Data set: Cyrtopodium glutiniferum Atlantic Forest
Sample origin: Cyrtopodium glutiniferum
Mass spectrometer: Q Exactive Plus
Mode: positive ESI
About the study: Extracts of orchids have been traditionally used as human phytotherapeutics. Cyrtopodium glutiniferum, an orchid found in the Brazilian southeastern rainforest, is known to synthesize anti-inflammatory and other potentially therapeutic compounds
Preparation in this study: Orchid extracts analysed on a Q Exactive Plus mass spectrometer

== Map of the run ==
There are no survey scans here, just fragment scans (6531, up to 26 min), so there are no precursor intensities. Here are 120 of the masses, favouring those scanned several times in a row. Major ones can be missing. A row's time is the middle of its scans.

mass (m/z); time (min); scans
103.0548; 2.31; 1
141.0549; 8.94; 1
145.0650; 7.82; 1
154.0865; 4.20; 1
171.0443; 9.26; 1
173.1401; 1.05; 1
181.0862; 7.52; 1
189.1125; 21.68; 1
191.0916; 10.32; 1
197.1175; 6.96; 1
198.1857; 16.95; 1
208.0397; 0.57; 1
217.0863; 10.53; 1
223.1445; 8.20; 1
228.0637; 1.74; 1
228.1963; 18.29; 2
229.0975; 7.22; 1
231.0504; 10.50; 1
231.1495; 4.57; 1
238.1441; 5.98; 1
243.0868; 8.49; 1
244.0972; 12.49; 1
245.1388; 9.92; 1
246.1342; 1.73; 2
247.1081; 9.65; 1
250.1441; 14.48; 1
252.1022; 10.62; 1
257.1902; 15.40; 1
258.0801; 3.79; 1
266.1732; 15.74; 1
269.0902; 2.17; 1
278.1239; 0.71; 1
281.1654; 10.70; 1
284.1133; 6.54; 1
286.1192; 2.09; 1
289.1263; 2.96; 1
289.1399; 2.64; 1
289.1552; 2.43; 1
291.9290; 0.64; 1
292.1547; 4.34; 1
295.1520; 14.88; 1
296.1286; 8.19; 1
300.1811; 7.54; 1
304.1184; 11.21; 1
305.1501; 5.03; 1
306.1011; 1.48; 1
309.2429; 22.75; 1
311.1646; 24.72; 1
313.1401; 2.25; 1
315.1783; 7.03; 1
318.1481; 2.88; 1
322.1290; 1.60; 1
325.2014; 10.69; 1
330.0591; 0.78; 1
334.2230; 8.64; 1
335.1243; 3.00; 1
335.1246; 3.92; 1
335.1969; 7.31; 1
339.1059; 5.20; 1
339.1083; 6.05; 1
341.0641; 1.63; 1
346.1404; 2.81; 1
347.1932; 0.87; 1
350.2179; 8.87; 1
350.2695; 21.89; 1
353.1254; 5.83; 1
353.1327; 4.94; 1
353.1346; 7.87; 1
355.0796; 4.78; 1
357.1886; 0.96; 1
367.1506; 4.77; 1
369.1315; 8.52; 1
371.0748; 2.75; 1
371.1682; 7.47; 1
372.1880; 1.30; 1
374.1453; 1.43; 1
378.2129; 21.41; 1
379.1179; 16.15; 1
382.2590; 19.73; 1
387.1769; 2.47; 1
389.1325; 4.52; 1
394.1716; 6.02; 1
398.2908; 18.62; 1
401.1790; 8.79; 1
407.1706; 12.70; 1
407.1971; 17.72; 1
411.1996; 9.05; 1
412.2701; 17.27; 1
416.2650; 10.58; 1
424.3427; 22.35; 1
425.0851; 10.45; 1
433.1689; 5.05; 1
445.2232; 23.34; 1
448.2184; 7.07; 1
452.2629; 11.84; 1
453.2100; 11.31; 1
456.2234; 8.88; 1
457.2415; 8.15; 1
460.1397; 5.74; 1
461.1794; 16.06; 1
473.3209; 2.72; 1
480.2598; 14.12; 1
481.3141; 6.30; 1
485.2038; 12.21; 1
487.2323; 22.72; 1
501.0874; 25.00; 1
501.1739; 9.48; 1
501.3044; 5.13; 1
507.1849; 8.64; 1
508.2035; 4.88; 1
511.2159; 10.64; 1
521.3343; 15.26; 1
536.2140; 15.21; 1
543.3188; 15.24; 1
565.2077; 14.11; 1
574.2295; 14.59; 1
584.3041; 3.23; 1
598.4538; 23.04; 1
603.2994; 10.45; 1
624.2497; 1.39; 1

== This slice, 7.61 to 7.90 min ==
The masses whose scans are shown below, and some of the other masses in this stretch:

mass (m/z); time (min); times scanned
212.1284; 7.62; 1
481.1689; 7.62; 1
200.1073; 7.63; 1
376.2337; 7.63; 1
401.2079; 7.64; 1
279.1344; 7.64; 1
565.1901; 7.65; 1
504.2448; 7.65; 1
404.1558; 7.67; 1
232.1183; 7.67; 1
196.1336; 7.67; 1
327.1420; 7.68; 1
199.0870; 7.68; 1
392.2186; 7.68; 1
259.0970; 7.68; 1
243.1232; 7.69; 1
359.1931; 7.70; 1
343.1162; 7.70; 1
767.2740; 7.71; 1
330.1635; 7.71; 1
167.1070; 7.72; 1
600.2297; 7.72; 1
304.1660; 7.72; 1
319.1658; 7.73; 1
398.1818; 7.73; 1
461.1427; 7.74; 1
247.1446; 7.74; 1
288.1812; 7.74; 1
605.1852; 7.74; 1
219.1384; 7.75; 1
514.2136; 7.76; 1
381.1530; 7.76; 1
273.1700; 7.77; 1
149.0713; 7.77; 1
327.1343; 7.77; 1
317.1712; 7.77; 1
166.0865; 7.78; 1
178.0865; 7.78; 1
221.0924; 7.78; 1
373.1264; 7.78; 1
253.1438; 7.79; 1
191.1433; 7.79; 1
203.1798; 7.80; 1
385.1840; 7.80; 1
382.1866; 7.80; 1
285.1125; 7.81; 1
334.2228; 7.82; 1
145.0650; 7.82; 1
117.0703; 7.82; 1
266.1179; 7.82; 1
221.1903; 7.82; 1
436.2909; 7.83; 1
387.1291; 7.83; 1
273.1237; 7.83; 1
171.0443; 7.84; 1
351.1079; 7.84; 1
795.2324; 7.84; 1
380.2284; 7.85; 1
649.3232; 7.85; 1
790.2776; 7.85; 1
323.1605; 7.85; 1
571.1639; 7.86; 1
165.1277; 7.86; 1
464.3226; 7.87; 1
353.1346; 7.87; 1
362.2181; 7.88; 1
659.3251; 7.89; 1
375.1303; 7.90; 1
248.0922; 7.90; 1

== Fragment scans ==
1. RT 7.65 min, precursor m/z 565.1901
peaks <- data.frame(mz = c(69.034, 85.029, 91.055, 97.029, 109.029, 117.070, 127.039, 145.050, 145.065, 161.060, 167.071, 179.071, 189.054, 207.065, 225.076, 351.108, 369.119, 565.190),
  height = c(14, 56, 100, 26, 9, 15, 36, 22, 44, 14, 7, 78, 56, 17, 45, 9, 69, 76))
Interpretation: Low-mass fragments fit 145.065 C10H9O+, 145.050 C6H9O4+, 127.039 C6H7O3+, 117.070 C9H9+, 109.029 C6H5O2+, 97.029 C5H5O2+, 91.055 C7H7+, 85.029 C4H5O2+, 69.034 C4H5O+.

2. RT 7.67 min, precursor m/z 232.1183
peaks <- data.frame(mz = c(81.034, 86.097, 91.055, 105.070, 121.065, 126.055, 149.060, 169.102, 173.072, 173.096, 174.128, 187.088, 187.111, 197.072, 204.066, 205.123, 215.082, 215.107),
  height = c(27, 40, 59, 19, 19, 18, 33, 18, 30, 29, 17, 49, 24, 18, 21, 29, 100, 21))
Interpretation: Likely formula C10H17NO5 ([M+H]+, ion C10H18NO5+). Some main peaks are unassigned, so the spectrum may be mixed.

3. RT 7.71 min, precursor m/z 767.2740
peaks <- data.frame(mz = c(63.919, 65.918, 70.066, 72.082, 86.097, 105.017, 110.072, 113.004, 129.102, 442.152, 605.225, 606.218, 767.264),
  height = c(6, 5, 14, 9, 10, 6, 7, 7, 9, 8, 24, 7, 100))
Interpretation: Low-mass fragments fit 129.102 C6H13N2O+, 110.072 C5H8N3+, 86.097 C5H12N+, 72.082 C4H10N+, 70.066 C4H8N+.

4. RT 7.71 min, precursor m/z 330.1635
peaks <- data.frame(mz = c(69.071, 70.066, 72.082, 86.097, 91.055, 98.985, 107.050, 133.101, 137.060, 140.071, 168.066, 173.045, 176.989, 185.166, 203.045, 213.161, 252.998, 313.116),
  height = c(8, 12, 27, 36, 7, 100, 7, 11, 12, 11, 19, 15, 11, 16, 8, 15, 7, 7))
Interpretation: Low-mass fragments fit 107.050 C7H7O+, 91.055 C7H7+, 86.097 C5H12N+, 72.082 C4H10N+, 69.071 C5H9+.

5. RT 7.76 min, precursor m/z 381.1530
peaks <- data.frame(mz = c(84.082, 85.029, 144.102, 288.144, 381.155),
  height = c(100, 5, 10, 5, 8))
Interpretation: Low-mass fragments fit 144.102 C7H14NO2+, 84.082 C5H10N+.

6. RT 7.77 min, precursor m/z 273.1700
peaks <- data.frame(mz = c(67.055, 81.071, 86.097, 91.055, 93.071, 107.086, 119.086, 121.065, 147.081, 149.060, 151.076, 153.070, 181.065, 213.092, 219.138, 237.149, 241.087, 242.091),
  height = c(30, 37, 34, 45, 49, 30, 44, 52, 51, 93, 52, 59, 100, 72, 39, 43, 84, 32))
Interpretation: Mass differences fit 2 H2O to 237.149, 3 H2O to 219.138. Low-mass fragments fit 107.086 C8H11+, 93.071 C7H9+, 86.097 C5H12N+, 81.071 C6H9+.

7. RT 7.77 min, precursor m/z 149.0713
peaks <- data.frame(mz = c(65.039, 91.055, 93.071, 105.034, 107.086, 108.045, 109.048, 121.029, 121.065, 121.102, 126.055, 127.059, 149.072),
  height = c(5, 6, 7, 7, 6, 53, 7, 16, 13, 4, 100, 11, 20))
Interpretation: Tentative composition C8H9N2O+.

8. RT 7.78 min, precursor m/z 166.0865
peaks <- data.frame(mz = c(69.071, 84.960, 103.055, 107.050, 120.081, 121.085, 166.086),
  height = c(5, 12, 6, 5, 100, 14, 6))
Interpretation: The ion is C9H12NO2+. (p = 1.00).
Assigned peaks:
- 166.086 precursor
- 120.081 C8H10N+ (CH2O2 lost)
- 107.050 C7H7O+ (C2H5NO lost)
- 103.055 C8H7+ (CH5NO2 lost)
- 69.071 C5H9+ (C4H3NO2 lost)

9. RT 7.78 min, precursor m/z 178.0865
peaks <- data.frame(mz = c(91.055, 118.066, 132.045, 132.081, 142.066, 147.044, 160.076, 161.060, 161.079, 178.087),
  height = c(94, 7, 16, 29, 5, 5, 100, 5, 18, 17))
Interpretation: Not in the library, but it fragments like N-Methylanthranilic Acid (CNc1ccccc1C(=O)O) offset by +26.0157 = +C2H2. Likely C10H11NO2, observed as [M+H]+. Probably C2H2 more (two carbons and a double bond); the site is not known. Treat the relationship as a lead only.
Assigned peaks:
- 178.087 precursor
- 160.076 C10H10NO+ (H2O lost)
- 142.066 C10H8N+ (2 H2O lost)
- 132.081 C9H10N+ (CH2O2 lost)
- 132.045 C8H6NO+ (C2H6O lost)
- 91.055 C7H7+ (C3H5NO2 lost)

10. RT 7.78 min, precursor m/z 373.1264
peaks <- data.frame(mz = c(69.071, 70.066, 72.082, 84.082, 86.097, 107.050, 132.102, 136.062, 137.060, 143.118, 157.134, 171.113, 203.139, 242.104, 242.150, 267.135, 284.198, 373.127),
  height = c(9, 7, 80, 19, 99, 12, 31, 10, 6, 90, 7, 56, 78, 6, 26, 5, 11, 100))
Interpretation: Low-mass fragments fit 171.113 C8H15N2O2+, 157.134 C8H17N2O+, 143.118 C7H15N2O+, 132.102 C6H14NO2+, 107.050 C7H7O+, 86.097 C5H12N+, 84.082 C5H10N+, 72.082 C4H10N+, 70.066 C4H8N+.

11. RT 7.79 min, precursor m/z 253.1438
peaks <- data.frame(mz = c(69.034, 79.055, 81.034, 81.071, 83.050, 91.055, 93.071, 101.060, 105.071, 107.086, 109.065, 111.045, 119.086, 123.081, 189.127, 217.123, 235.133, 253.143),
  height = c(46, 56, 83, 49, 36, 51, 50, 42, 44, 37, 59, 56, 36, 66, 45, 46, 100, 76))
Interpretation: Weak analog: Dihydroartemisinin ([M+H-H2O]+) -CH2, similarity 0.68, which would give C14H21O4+. Candidate ion formulas, none certain: C14H21O4+ 0.95. The first would be C14H20O4 as [M+H]+. Under C14H21O4+: assigned ions: 235.133 C14H19O3+, 217.123 C14H17O2+, 189.127 C13H17O+, 123.081 C8H11O+, 119.086 C9H11+, 111.045 C6H7O2+, 109.065 C7H9O+, 107.086 C8H11+, 105.071 C8H9+, 101.060 C5H9O2+, 93.071 C7H9+, 91.055 C7H7+, 83.050 C5H7O+, 81.071 C6H9+, 81.034 C5H5O+, 79.055 C6H7+, 69.034 C4H5O+. Mass differences fit H2O to 235.133, 2 H2O to 217.123, CH2O2 + H2O to 189.127, C6H10O4 to 107.086.

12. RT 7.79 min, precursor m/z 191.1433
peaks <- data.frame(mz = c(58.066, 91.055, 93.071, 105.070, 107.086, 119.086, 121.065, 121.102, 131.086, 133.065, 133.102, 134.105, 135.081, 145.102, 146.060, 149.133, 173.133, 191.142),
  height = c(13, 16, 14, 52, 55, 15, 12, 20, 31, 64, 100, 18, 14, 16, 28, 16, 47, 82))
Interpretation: Mass differences fit H2O to 173.133, C2H2O to 149.133, C2H6O to 145.102, C4H8 to 135.081. Low-mass fragments fit 173.133 C13H17+, 149.133 C11H17+, 145.102 C11H13+, 135.081 C9H11O+, 133.102 C10H13+, 131.086 C10H11+, 121.102 C9H13+, 121.065 C8H9O+, 119.086 C9H11+, 107.086 C8H11+, 105.070 C8H9+, 93.071 C7H9+, 91.055 C7H7+.

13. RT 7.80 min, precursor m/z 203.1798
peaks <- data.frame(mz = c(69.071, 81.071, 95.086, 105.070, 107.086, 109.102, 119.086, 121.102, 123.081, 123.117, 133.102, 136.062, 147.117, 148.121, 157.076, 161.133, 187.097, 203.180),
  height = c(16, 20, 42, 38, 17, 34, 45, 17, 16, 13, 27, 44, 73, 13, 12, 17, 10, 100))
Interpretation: The ion is C15H23+. (p = 1.00).
Assigned peaks:
- 203.180 precursor
- 161.133 C12H17+ (C3H6 lost)
- 147.117 C11H15+ (C4H8 lost)
- 133.102 C10H13+ (C5H10 lost)
- 123.117 C9H15+ (C6H8 lost)
- 121.102 C9H13+ (C6H10 lost)
- 119.086 C9H11+ (C6H12 lost)
- 109.102 C8H13+ (C7H10 lost)
- 107.086 C8H11+ (C7H12 lost)
- 105.070 C8H9+ (C7H14 lost)
- 95.086 C7H11+ (C8H12 lost)
- 81.071 C6H9+ (C9H14 lost)
- 69.071 C5H9+ (C10H14 lost)

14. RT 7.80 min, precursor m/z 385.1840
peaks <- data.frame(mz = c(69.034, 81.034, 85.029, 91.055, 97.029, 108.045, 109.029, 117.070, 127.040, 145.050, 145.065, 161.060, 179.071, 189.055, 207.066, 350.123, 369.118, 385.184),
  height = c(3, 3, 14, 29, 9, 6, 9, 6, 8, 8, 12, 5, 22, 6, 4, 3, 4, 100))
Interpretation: Likely formula C17H30O8 ([M+Na]+, ion C17H30NaO8+). Another ion of the same compound would help confirm this. (p = 0.89).
Assigned peaks:
- 385.184 precursor
- 207.066 C11H11O4+
- 189.055 C11H9O3+
- 179.071 C10H11O3+
- 161.060 C10H9O2+
- 145.065 C10H9O+
- 145.050 C6H9O4+
- 127.040 C6H7O3+
- 117.070 C9H9+
- 109.029 C6H5O2+
- 97.029 C5H5O2+
- 91.055 C7H7+
- 85.029 C4H5O2+
- 81.034 C5H5O+
- 69.034 C4H5O+

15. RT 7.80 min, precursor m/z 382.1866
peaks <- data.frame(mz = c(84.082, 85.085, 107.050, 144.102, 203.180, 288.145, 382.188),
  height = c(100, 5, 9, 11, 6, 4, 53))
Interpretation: Tentative composition C19H28NO7+. (p = 0.67).
Assigned peaks:
- 382.188 precursor
- 288.145 C13H22NO6+ (C6H6O lost)
- 203.180 C15H23+ (C4H5NO7 lost)
- 144.102 C7H14NO2+
- 107.050 C7H7O+
- 84.082 C5H10N+

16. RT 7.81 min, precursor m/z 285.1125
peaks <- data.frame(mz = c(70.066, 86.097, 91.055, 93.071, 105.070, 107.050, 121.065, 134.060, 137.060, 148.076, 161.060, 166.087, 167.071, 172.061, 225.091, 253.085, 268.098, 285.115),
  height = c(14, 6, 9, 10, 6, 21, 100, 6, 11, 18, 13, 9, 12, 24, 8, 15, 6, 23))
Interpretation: Low-mass fragments fit 167.071 C9H11O3+, 148.076 C9H10NO+, 134.060 C8H8NO+, 121.065 C8H9O+, 107.050 C7H7O+, 105.070 C8H9+, 93.071 C7H9+, 91.055 C7H7+, 86.097 C5H12N+.

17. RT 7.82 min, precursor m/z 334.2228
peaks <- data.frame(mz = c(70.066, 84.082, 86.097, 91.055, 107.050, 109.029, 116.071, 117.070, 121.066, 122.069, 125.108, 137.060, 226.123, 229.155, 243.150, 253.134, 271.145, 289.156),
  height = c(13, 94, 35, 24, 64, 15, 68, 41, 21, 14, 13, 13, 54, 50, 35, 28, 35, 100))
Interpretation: Low-mass fragments fit 125.108 C7H13N2+, 121.066 C8H9O+, 117.070 C9H9+, 116.071 C5H10NO2+, 109.029 C6H5O2+, 107.050 C7H7O+, 91.055 C7H7+, 86.097 C5H12N+, 84.082 C5H10N+, 70.066 C4H8N+.

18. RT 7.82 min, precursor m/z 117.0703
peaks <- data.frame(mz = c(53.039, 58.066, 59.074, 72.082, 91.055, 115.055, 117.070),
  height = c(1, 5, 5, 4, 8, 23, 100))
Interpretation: The ion is C9H9+.

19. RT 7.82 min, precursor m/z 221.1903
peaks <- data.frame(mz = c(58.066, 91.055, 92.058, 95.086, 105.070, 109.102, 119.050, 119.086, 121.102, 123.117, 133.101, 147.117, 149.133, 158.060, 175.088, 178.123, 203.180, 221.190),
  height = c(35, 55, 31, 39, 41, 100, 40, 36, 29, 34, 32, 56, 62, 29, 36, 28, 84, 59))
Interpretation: Likely formula C15H24O ([M+H]+, ion C15H25O+). (p = 0.85).
Assigned peaks:
- 221.190 precursor
- 203.180 C15H23+ (H2O lost)
- 149.133 C11H17+ (C4H8O lost)
- 147.117 C11H15+ (C4H10O lost)
- 133.101 C10H13+ (C5H12O lost)
- 123.117 C9H15+ (C6H10O lost)
- 121.102 C9H13+ (C6H12O lost)
- 119.086 C9H11+ (C6H14O lost)
- 109.102 C8H13+ (C7H12O lost)
- 105.070 C8H9+ (C7H16O lost)
- 95.086 C7H11+ (C8H14O lost)
- 91.055 C7H7+ (C8H18O lost)
Ranked candidates for C15H24O [M+H]+:
- 0.12 b-Caryophyllene oxide, C=C1CCC2OC2(C)CCC2C1CC2(C)C
- 0.05 5-cedranone, CC1C(=O)CC23CC1C(C)(C)C2CCC3C
- 0.83 not listed

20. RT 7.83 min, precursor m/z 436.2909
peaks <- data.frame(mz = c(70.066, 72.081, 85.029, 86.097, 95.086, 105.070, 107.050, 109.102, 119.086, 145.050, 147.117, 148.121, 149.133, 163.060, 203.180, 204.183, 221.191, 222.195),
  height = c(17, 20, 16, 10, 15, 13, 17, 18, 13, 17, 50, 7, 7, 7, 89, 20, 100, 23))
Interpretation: The ion is C21H42NO8+. (p = 0.94). Class: Prenol lipids.
Assigned peaks:
- 221.191 C15H25O+
- 203.180 C15H23+
- 163.060 C6H11O5+
- 149.133 C11H17+
- 147.117 C11H15+
- 145.050 C6H9O4+
- 119.086 C9H11+
- 109.102 C8H13+
- 107.050 C7H7O+
- 105.070 C8H9+
- 95.086 C7H11+
- 85.029 C4H5O2+

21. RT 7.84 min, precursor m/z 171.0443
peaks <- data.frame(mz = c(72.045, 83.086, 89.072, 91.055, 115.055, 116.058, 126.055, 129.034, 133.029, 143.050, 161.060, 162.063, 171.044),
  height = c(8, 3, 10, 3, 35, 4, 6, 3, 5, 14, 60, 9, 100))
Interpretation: The ion is C11H7O2+.

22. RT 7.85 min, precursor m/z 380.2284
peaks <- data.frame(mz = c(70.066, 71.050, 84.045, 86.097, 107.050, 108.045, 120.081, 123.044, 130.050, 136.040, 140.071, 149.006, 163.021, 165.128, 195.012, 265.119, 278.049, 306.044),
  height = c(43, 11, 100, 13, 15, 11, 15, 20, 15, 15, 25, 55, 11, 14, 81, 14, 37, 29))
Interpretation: Appears at about the same time as scan 14, and the two masses fit one molecule, C17H30O8, as [M+Na]+ there and [M+NH4]+ here. That would make the ion C17H34NO8+.
Assigned peaks:
- 165.128 C11H17O+
- 123.044 C7H7O2+
- 107.050 C7H7O+
- 71.050 C4H7O+

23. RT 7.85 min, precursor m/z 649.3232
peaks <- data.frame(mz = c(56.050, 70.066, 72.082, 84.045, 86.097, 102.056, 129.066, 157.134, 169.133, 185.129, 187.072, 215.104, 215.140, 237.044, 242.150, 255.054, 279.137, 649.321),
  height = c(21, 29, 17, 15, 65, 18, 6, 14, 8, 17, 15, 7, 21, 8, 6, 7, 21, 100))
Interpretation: Low-mass fragments fit 102.056 C4H8NO2+, 86.097 C5H12N+, 84.045 C4H6NO+, 72.082 C4H10N+, 70.066 C4H8N+.

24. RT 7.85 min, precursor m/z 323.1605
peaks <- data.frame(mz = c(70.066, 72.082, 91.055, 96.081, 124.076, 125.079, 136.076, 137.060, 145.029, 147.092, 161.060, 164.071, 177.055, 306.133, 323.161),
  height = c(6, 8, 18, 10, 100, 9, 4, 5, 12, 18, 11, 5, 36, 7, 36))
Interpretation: Tentative composition C16H23N2O5+. (p = 0.77).
Assigned peaks:
- 323.161 precursor
- 177.055 C10H9O3+ (C6H14N2O2 lost)
- 164.071 C9H10NO2+ (C7H13NO3 lost)
- 161.060 C10H9O2+ (C6H14N2O3 lost)
- 147.092 C9H11N2+ (C7H12O5 lost)
- 145.029 C9H5O2+ (C7H18N2O3 lost)
- 137.060 C8H9O2+ (C8H14N2O3 lost)
- 136.076 C8H10NO+ (C8H13NO4 lost)
- 124.076 C7H10NO+ (C9H13NO4 lost)
- 96.081 C6H10N+
- 91.055 C7H7+
- 72.082 C4H10N+
- 70.066 C4H8N+

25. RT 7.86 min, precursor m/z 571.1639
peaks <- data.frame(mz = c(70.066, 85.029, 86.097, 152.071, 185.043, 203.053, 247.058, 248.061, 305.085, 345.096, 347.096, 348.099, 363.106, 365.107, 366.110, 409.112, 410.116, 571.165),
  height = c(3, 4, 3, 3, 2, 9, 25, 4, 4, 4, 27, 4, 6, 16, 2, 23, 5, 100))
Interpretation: Mass differences fit C6H10O5 to 409.112, C12H20O10 to 247.058. Low-mass fragments fit 152.071 C8H10NO2+, 86.097 C5H12N+, 85.029 C4H5O2+, 70.066 C4H8N+.

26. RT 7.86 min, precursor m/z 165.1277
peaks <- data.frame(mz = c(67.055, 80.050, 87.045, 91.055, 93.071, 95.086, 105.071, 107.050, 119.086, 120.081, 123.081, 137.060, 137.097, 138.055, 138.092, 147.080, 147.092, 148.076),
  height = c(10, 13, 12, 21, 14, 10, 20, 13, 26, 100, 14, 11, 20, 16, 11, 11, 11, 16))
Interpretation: Mass differences fit C2H4 to 137.097, C3H6 to 123.081, C2H6O to 119.086. Low-mass fragments fit 137.097 C9H13O+, 123.081 C8H11O+, 120.081 C8H10N+, 119.086 C9H11+, 107.050 C7H7O+, 105.071 C8H9+, 95.086 C7H11+, 93.071 C7H9+, 91.055 C7H7+.

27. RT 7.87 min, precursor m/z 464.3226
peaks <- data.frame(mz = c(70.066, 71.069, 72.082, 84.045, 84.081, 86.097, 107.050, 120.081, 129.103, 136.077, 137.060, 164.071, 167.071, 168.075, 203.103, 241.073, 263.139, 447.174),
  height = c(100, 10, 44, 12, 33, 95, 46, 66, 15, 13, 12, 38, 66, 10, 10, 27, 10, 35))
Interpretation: Low-mass fragments fit 136.077 C8H10NO+, 129.103 C6H13N2O+, 120.081 C8H10N+, 107.050 C7H7O+, 86.097 C5H12N+, 84.081 C5H10N+, 84.045 C4H6NO+, 72.082 C4H10N+.

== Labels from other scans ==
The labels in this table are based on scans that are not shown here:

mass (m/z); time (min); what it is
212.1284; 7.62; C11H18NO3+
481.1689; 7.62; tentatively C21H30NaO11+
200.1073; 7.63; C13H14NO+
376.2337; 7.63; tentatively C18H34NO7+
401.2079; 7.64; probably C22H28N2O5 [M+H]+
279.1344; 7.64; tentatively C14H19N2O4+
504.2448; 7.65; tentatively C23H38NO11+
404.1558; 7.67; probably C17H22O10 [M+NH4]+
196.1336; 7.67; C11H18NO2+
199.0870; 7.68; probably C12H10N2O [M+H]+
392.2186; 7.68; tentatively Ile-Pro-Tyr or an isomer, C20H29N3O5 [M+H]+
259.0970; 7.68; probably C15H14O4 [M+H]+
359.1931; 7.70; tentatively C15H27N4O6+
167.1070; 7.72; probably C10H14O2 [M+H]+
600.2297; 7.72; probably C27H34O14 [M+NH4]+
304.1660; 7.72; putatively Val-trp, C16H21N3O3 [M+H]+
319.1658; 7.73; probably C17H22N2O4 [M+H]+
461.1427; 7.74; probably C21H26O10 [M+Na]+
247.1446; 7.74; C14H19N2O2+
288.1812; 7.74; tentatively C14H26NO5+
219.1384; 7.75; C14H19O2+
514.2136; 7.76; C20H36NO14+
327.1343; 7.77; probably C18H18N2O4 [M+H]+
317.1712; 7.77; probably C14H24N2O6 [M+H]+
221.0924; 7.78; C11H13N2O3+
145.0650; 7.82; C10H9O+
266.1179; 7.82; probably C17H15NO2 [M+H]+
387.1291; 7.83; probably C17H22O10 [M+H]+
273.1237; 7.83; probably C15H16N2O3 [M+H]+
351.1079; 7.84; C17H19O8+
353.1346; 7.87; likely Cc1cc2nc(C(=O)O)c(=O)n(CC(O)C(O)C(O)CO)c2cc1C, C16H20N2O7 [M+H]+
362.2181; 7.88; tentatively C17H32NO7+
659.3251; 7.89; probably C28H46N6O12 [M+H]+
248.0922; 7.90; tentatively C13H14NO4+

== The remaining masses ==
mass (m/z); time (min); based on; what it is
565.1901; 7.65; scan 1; not assigned
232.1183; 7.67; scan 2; probably C10H17NO5 [M+H]+ (the spectrum may be mixed)
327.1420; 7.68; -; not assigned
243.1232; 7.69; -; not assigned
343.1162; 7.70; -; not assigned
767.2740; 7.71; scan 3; not assigned
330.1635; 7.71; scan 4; not assigned
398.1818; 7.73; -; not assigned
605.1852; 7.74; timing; probably [M+Na]+ of the molecule that gives 600.2297 (C27H34O14)
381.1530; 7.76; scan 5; not assigned
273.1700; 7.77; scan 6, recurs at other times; not assigned (perhaps background, or a peak's tail)
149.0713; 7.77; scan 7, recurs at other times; tentatively C8H9N2O+ (perhaps background, or a peak's tail)
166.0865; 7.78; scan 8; C9H12NO2+
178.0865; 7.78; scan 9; probably C10H11NO2 [M+H]+
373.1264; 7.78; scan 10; not assigned
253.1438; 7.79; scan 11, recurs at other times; not assigned (perhaps background, or a peak's tail)
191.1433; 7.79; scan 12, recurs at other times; not assigned (perhaps background, or a peak's tail)
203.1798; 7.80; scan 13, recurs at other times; C15H23+ (perhaps background, or a peak's tail)
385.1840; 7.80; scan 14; probably C17H30O8 [M+Na]+
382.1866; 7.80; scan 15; tentatively C19H28NO7+
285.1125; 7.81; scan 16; not assigned
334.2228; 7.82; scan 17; not assigned
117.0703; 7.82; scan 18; probably C9H9+
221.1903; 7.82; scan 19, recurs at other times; probably C15H24O [M+H]+ (perhaps background, or a peak's tail)
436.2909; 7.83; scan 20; C21H42NO8+
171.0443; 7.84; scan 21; probably C11H7O2+
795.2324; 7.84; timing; probably [2M+Na]+ of the molecule that gives 387.1291 (C17H22O10)
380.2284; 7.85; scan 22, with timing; probably [M+NH4]+ of the molecule that gives 385.1840 (C17H30O8)
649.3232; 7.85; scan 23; not assigned
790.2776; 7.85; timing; probably [2M+NH4]+ of the molecule that gives 387.1291 (C17H22O10)
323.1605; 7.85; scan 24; tentatively C16H23N2O5+
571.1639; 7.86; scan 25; not assigned
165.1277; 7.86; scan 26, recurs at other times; not assigned (perhaps background, or a peak's tail)
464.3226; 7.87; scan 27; not assigned
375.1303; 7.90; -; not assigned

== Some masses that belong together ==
- At 7.72 min, 2 masses probably come from one molecule, C27H34O14: 600.2297 [M+NH4]+ and 605.1852 [M+Na]+.
- At 7.80 min, 2 masses probably come from one molecule, C17H30O8: 385.1840 [M+Na]+ and 380.2284 [M+NH4]+.
- At 7.83 min, 3 masses probably come from one molecule, C17H22O10: 387.1291 [M+H]+, 795.2324 [2M+Na]+ and 790.2776 [2M+NH4]+.